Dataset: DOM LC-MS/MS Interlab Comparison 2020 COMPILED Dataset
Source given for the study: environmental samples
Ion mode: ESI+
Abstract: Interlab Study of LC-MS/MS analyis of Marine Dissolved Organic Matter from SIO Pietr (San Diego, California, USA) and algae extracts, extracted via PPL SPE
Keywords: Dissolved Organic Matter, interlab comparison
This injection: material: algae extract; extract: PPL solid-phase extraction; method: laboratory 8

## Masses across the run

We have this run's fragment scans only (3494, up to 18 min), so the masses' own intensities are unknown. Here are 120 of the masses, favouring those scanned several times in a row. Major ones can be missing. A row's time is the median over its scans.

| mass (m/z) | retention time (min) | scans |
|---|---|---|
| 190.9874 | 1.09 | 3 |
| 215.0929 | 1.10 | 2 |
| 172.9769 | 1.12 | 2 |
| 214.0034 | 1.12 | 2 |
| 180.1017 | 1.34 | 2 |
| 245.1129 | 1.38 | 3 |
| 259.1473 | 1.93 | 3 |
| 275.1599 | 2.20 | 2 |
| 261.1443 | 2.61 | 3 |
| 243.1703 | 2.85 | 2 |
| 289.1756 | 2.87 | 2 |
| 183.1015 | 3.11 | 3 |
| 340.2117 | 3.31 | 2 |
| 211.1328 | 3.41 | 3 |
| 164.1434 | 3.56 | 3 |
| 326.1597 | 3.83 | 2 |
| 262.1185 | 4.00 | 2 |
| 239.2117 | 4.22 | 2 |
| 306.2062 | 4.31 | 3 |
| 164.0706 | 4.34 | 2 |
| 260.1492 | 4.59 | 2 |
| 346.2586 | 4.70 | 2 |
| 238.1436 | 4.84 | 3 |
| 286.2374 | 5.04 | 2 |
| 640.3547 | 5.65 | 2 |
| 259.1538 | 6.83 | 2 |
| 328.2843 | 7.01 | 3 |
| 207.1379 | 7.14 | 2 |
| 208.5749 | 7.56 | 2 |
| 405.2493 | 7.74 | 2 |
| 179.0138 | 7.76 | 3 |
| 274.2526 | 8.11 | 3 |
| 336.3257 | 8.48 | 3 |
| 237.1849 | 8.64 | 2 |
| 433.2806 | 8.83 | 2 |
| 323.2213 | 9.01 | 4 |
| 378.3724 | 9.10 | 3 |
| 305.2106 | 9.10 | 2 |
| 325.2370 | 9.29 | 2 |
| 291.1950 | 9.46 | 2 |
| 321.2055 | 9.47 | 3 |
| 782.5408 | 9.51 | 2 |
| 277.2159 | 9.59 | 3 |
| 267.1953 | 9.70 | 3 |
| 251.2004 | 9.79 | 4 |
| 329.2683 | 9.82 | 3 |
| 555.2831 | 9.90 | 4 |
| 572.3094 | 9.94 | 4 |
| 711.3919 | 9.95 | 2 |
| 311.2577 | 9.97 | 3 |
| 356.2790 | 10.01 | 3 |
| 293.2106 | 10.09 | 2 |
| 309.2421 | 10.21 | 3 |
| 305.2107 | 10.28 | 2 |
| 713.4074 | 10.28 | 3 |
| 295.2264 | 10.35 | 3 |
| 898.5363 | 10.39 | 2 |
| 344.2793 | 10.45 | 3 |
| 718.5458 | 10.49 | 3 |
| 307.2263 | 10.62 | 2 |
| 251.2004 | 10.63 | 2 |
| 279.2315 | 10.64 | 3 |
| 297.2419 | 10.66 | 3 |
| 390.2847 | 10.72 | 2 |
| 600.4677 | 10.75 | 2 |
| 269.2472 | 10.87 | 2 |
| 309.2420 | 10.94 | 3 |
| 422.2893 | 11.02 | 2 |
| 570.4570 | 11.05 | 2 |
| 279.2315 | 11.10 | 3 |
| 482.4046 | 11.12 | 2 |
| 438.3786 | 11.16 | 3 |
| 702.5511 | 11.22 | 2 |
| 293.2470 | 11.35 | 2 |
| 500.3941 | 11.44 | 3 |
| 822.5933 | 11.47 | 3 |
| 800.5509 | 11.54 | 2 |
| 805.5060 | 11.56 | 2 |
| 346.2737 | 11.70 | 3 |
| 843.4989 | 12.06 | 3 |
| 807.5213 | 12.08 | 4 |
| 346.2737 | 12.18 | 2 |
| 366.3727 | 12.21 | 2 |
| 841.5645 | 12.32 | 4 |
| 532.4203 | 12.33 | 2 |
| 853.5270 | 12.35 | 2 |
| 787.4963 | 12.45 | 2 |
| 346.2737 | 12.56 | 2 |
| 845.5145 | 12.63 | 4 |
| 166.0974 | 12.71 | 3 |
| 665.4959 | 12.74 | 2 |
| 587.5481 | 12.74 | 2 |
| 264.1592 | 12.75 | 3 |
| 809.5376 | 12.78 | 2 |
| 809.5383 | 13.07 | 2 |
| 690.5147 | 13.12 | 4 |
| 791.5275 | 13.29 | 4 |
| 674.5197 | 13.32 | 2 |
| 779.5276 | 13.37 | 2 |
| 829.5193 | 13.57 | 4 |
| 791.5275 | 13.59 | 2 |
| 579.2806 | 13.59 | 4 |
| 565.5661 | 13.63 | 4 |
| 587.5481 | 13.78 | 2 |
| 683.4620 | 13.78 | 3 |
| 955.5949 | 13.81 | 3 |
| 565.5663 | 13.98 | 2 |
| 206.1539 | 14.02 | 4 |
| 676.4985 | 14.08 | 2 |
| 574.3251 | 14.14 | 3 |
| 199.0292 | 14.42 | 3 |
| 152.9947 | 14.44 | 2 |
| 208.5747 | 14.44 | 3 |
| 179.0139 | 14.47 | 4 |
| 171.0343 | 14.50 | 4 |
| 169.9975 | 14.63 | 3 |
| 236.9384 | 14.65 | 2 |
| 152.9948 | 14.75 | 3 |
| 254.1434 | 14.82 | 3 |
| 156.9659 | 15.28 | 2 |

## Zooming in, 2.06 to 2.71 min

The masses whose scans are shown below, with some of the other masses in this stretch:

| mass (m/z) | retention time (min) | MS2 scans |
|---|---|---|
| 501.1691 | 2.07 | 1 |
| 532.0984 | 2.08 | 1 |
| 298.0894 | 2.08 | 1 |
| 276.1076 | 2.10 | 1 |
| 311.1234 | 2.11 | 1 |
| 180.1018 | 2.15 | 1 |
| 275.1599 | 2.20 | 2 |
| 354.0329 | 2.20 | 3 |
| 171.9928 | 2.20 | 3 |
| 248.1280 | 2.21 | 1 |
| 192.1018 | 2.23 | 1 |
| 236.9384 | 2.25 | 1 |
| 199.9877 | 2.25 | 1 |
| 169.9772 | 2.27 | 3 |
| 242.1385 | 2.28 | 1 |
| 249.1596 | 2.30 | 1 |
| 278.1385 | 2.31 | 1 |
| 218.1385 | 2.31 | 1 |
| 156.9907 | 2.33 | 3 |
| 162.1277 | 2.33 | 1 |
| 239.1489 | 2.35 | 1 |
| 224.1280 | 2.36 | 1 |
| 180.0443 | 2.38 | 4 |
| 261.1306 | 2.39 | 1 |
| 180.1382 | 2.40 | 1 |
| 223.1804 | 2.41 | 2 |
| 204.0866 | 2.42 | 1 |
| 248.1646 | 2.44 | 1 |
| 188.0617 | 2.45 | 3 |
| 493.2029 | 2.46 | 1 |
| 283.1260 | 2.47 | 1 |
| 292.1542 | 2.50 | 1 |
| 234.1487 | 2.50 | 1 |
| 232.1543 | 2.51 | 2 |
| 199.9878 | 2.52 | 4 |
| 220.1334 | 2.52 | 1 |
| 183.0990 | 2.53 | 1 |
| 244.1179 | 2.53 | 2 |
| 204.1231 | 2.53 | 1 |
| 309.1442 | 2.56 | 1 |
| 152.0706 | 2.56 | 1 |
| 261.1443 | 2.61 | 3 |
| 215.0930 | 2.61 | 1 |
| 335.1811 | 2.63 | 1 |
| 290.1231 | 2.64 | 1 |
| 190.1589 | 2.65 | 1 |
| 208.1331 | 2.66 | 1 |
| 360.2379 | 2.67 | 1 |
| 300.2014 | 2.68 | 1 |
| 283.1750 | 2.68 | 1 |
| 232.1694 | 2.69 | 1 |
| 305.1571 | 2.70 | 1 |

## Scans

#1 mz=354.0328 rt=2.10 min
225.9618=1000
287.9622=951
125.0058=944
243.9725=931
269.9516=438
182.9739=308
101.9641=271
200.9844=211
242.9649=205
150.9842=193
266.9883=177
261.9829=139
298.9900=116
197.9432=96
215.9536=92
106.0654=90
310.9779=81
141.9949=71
Reads as inorganic or metal-containing ion. Confidence 0.80.

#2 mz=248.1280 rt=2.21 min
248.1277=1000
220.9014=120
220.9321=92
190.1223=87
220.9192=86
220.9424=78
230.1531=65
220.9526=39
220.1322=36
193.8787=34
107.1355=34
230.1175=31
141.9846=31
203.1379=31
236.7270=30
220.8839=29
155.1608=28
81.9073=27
Ion formula C14H18NO3+; adduct and structure open. This scan alone may not settle the call.

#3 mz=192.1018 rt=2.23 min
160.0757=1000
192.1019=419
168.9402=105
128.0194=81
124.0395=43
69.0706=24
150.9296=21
Ion formula C11H14NO2+; adduct and structure open. Confidence 0.99.
Annotated peaks:
  124.0395 = C6H6NO2+ (loss of C5H8)
  160.0757 = C10H10NO+ (loss of CH4O)
  192.1019 = precursor

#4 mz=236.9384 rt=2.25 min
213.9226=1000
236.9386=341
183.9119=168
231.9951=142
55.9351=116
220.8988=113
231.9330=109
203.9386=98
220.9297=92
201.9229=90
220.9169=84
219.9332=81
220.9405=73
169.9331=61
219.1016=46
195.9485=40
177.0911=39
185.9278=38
Reads as inorganic or metal-containing ion. Confidence 0.80.

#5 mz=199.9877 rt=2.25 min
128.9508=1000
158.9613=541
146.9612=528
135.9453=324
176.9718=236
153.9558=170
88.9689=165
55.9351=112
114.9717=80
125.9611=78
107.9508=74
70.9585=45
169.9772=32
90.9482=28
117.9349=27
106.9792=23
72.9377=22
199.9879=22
Reads as inorganic or metal-containing ion. Confidence 0.80.

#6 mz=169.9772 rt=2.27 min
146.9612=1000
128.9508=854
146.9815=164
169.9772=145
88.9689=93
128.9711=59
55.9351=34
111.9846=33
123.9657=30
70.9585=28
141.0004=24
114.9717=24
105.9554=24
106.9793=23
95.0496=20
Reads as inorganic or metal-containing ion. Confidence 0.80.

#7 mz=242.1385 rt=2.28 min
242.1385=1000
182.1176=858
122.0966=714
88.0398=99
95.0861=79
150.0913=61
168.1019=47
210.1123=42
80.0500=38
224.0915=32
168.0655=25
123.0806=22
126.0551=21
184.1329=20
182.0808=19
Tentatively C=C(C)C1CNC(C(=O)OC)C1CC(=O)OC or a related isomer (C12H19NO4, [M+H]+). Confidence 0.51. Class: Carboxylic acids and derivatives.
Annotated peaks:
  80.0500 = C5H6N+
  88.0398 = C3H6NO2+
  95.0861 = C7H11+
  122.0966 = C8H12N+
  150.0913 = C9H12NO+ (loss of C3H8O3)
  168.1019 = C9H14NO2+ (loss of C3H6O2)
  182.1176 = C10H16NO2+ (loss of C2H4O2)
  210.1123 = C11H16NO3+ (loss of CH4O)
  242.1385 = precursor
Structure candidates for C12H19NO4 [M+H]+, most likely first:
  C=C(C)C1CNC(C(=O)OC)C1CC(=O)OC, p=0.37
  something else, p=0.63

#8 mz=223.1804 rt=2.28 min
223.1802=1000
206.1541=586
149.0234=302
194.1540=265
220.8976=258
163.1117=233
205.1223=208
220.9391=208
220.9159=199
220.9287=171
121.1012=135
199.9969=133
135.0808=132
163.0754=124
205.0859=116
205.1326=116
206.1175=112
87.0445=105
C13H23N2O+; most likely C13H22N2O as [M+H]+. No structure assigned.

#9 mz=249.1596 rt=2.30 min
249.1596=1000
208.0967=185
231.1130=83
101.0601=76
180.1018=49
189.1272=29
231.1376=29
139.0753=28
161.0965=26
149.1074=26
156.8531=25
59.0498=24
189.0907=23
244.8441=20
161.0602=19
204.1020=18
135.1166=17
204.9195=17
Ion formula C14H21N2O2+; adduct and structure open. This ion alone may not settle the call.

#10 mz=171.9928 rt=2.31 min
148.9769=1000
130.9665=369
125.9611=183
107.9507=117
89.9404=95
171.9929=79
Reads as inorganic or metal-containing ion. Confidence 0.80.

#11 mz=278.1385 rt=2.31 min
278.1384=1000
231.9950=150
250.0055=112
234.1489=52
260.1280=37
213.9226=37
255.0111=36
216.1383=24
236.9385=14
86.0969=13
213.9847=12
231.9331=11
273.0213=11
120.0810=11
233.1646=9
Best ion formula, uncertain: C15H20NO4+. This scan alone may not settle the call.

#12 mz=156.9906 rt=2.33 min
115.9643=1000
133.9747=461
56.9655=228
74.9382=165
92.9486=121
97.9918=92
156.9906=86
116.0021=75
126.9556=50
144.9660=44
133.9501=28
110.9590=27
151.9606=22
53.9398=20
Reads as inorganic or metal-containing ion. Confidence 0.80.

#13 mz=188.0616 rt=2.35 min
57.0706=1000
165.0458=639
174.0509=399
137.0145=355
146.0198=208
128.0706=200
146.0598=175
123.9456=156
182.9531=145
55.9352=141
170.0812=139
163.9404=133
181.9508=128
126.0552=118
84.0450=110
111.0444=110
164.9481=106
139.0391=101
Fragments with one fitting formula: 128.0706 C6H10NO2+, 126.0552 C6H8NO2+, 111.0444 C6H7O2+.

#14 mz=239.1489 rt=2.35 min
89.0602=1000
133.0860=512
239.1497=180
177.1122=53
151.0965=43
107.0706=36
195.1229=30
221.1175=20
[M+H]+ of C10H22O6, probably pentaethylene glycol, OCCOCCOCCOCCOCCO. Confidence 0.90.
Annotated peaks:
  89.0602 = C4H9O2+
  133.0860 = C6H13O3+
  151.0965 = C6H15O4+ (loss of C4H8O2)
  177.1122 = C8H17O4+ (loss of C2H6O2)
  239.1497 = precursor
Structure candidates for C10H22O6 [M+H]+, most likely first:
  pentaethylene glycol, OCCOCCOCCOCCOCCO, p=0.90
  something else, p=0.10

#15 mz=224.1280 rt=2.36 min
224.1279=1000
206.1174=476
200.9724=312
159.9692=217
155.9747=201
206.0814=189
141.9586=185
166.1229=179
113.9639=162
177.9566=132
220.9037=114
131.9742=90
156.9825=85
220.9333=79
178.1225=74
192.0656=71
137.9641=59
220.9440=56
Ion formula C12H18NO3+; adduct and structure open.

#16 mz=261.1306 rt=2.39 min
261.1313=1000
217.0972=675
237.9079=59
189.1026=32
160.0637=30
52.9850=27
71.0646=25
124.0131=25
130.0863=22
Appears at about the same time as scan 14, and together they fit one molecule, C10H22O6, as [M+H]+ there and [M+Na]+ here. That would make the ion C10H22NaO6+.

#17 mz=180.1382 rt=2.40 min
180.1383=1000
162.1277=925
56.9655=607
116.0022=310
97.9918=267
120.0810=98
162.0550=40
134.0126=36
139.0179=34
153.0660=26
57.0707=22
Ion formula C11H18NO+; adduct and structure open.

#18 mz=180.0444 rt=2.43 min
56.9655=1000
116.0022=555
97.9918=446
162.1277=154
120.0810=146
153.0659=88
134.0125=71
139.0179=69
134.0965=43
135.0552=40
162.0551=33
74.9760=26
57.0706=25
Likely calcium adduct ion: CaC6H10N3O+. Confidence 0.77.

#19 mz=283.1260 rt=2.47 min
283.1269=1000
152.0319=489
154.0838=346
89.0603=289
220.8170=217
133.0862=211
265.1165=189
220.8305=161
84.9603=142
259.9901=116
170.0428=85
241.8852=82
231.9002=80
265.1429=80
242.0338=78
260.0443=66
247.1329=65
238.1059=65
Tentatively gamma-Glutamylleucine, CC(C)CC(NC(=O)CCC(N)C(=O)O)C(=O)O or a related isomer (C11H20N2O5, [M+Na]+). Confidence 0.61. Class: Carboxylic acids and derivatives.
Annotated peaks:
  89.0603 = C4H9O2+
  133.0862 = C6H13O3+
  152.0319 = C5H7NNaO3+
  154.0838 = C6H13NNaO2+
  170.0428 = C5H9NNaO4+
  238.1059 = C10H17NNaO4+ (loss of CH3NO)
  265.1165 = C11H18N2NaO4+ (loss of H2O)
  283.1269 = precursor

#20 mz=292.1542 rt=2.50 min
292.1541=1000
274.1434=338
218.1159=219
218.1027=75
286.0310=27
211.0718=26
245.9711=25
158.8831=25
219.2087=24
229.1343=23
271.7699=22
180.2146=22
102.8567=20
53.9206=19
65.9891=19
C16H22NO4+; most likely C16H21NO4 as [M+H]+. No structure assigned. This scan alone may not settle the call. Confidence 0.72.
Annotated peaks:
  274.1434 = C16H20NO3+ (loss of H2O)
  292.1541 = precursor

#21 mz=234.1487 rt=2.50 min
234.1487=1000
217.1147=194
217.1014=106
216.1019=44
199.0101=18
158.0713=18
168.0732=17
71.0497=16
Best ion formula, uncertain: C14H20NO2+. This scan alone may not settle the call.

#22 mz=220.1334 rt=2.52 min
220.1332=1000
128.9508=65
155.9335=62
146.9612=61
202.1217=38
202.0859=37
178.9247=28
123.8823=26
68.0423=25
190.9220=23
Ion formula C13H18NO2+; adduct and structure open. This scan alone may not settle the call.

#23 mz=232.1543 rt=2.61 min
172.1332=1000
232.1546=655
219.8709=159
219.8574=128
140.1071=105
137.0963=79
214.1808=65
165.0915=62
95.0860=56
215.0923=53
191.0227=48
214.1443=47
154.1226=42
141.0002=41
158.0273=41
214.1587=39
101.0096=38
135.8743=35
Ion formula C11H22NO4+; adduct and structure open. This scan alone may not settle the call. Confidence 0.97.
Annotated peaks:
  95.0860 = C7H11+
  137.0963 = C9H13O+
  140.1071 = C8H14NO+ (loss of C3H8O3)
  154.1226 = C9H16NO+ (loss of C2H6O3)
  165.0915 = C10H13O2+
  172.1332 = C9H18NO2+ (loss of C2H4O2)
  214.1443 = C11H20NO3+ (loss of H2O)
  232.1546 = precursor

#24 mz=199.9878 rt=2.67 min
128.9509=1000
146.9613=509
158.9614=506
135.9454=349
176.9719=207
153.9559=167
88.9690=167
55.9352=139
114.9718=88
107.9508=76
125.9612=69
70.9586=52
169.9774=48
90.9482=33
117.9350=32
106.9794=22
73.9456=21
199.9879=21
Reads as inorganic or metal-containing ion. Confidence 0.80.

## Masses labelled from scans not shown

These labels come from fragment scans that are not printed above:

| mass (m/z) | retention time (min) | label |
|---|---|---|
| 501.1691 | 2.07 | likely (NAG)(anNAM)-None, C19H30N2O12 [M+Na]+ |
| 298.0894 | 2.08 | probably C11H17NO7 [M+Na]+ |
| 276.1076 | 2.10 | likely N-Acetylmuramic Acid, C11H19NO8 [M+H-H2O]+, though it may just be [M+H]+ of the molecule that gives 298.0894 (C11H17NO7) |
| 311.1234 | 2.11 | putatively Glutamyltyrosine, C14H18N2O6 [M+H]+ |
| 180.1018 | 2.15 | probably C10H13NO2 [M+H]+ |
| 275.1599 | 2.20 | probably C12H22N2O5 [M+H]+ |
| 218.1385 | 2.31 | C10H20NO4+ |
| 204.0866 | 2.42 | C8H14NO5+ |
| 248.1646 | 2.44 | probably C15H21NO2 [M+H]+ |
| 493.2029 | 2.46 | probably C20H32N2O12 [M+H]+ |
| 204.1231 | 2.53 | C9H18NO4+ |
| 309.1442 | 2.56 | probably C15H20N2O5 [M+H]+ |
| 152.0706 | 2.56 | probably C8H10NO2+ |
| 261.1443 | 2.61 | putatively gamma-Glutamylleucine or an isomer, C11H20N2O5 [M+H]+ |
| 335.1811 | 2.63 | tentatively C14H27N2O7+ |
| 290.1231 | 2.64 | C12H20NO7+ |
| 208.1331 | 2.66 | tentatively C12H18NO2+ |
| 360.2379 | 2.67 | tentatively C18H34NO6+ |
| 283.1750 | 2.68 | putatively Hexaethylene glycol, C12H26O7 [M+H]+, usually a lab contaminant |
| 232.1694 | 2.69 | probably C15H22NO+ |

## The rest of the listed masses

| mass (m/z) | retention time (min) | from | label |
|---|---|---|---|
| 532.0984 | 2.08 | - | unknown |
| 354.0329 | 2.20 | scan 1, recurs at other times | probably an inorganic or metal-containing ion (perhaps background, or a peak's tail) |
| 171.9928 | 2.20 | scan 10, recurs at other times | probably an inorganic or metal-containing ion (perhaps background, or a peak's tail) |
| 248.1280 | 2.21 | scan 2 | probably C14H18NO3+ |
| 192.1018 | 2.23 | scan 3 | C11H14NO2+ |
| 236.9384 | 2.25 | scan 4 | probably an inorganic or metal-containing ion |
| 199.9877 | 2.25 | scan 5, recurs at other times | probably an inorganic or metal-containing ion (perhaps background, or a peak's tail) |
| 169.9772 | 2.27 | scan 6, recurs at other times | probably an inorganic or metal-containing ion (perhaps background, or a peak's tail) |
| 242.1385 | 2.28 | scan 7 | tentatively C=C(C)C1CNC(C(=O)OC)C1CC(=O)OC or an isomer, C12H19NO4 [M+H]+ |
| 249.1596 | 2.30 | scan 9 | probably C14H21N2O2+ |
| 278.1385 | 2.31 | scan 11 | tentatively C15H20NO4+ |
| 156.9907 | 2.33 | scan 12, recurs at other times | probably an inorganic or metal-containing ion (perhaps background, or a peak's tail) |
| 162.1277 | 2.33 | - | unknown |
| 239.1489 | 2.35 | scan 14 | likely pentaethylene glycol, C10H22O6 [M+H]+, usually a lab contaminant |
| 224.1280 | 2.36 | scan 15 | probably C12H18NO3+ |
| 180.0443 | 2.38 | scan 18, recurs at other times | probably a calcium adduct ion (perhaps background, or a peak's tail) |
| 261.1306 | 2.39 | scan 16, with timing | probably [M+Na]+ of the molecule that gives 239.1489 (likely pentaethylene glycol), usually a lab contaminant |
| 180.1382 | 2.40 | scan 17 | probably C11H18NO+ |
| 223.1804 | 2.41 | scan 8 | probably C13H22N2O [M+H]+ |
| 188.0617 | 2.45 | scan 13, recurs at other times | unknown (perhaps background, or a peak's tail) |
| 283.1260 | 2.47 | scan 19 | tentatively gamma-Glutamylleucine or an isomer, C11H20N2O5 [M+Na]+ |
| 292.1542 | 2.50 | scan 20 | probably C16H21NO4 [M+H]+ |
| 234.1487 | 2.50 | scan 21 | tentatively C14H20NO2+ |
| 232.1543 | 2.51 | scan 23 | probably C11H22NO4+ |
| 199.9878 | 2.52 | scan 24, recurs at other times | probably an inorganic or metal-containing ion (perhaps background, or a peak's tail) |
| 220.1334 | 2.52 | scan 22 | probably C13H18NO2+ |
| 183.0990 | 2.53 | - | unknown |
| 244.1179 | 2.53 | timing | probably [M+H-NH3]+ of the molecule that gives 261.1443 (putatively gamma-Glutamylleucine or an isomer) |
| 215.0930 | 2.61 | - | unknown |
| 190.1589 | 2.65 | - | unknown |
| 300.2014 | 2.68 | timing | probably [M+NH4]+ of the molecule that gives 283.1750 (putatively Hexaethylene glycol), usually a lab contaminant |
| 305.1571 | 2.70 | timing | probably [M+Na]+ of the molecule that gives 283.1750 (putatively Hexaethylene glycol), usually a lab contaminant |

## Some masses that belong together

- At 2.35 min, 2 masses probably come from one molecule, likely pentaethylene glycol (C10H22O6), usually a lab contaminant: 239.1489 [M+H]+ and 261.1306 [M+Na]+.
- At 2.61 min, 2 masses probably come from one molecule, putatively gamma-Glutamylleucine or an isomer (C11H20N2O5): 261.1443 [M+H]+ and 244.1179 [M+H-NH3]+.
- At 2.68 min, 3 masses probably come from one molecule, putatively Hexaethylene glycol (C12H26O7), usually a lab contaminant: 283.1750 [M+H]+, 305.1571 [M+Na]+ and 300.2014 [M+NH4]+.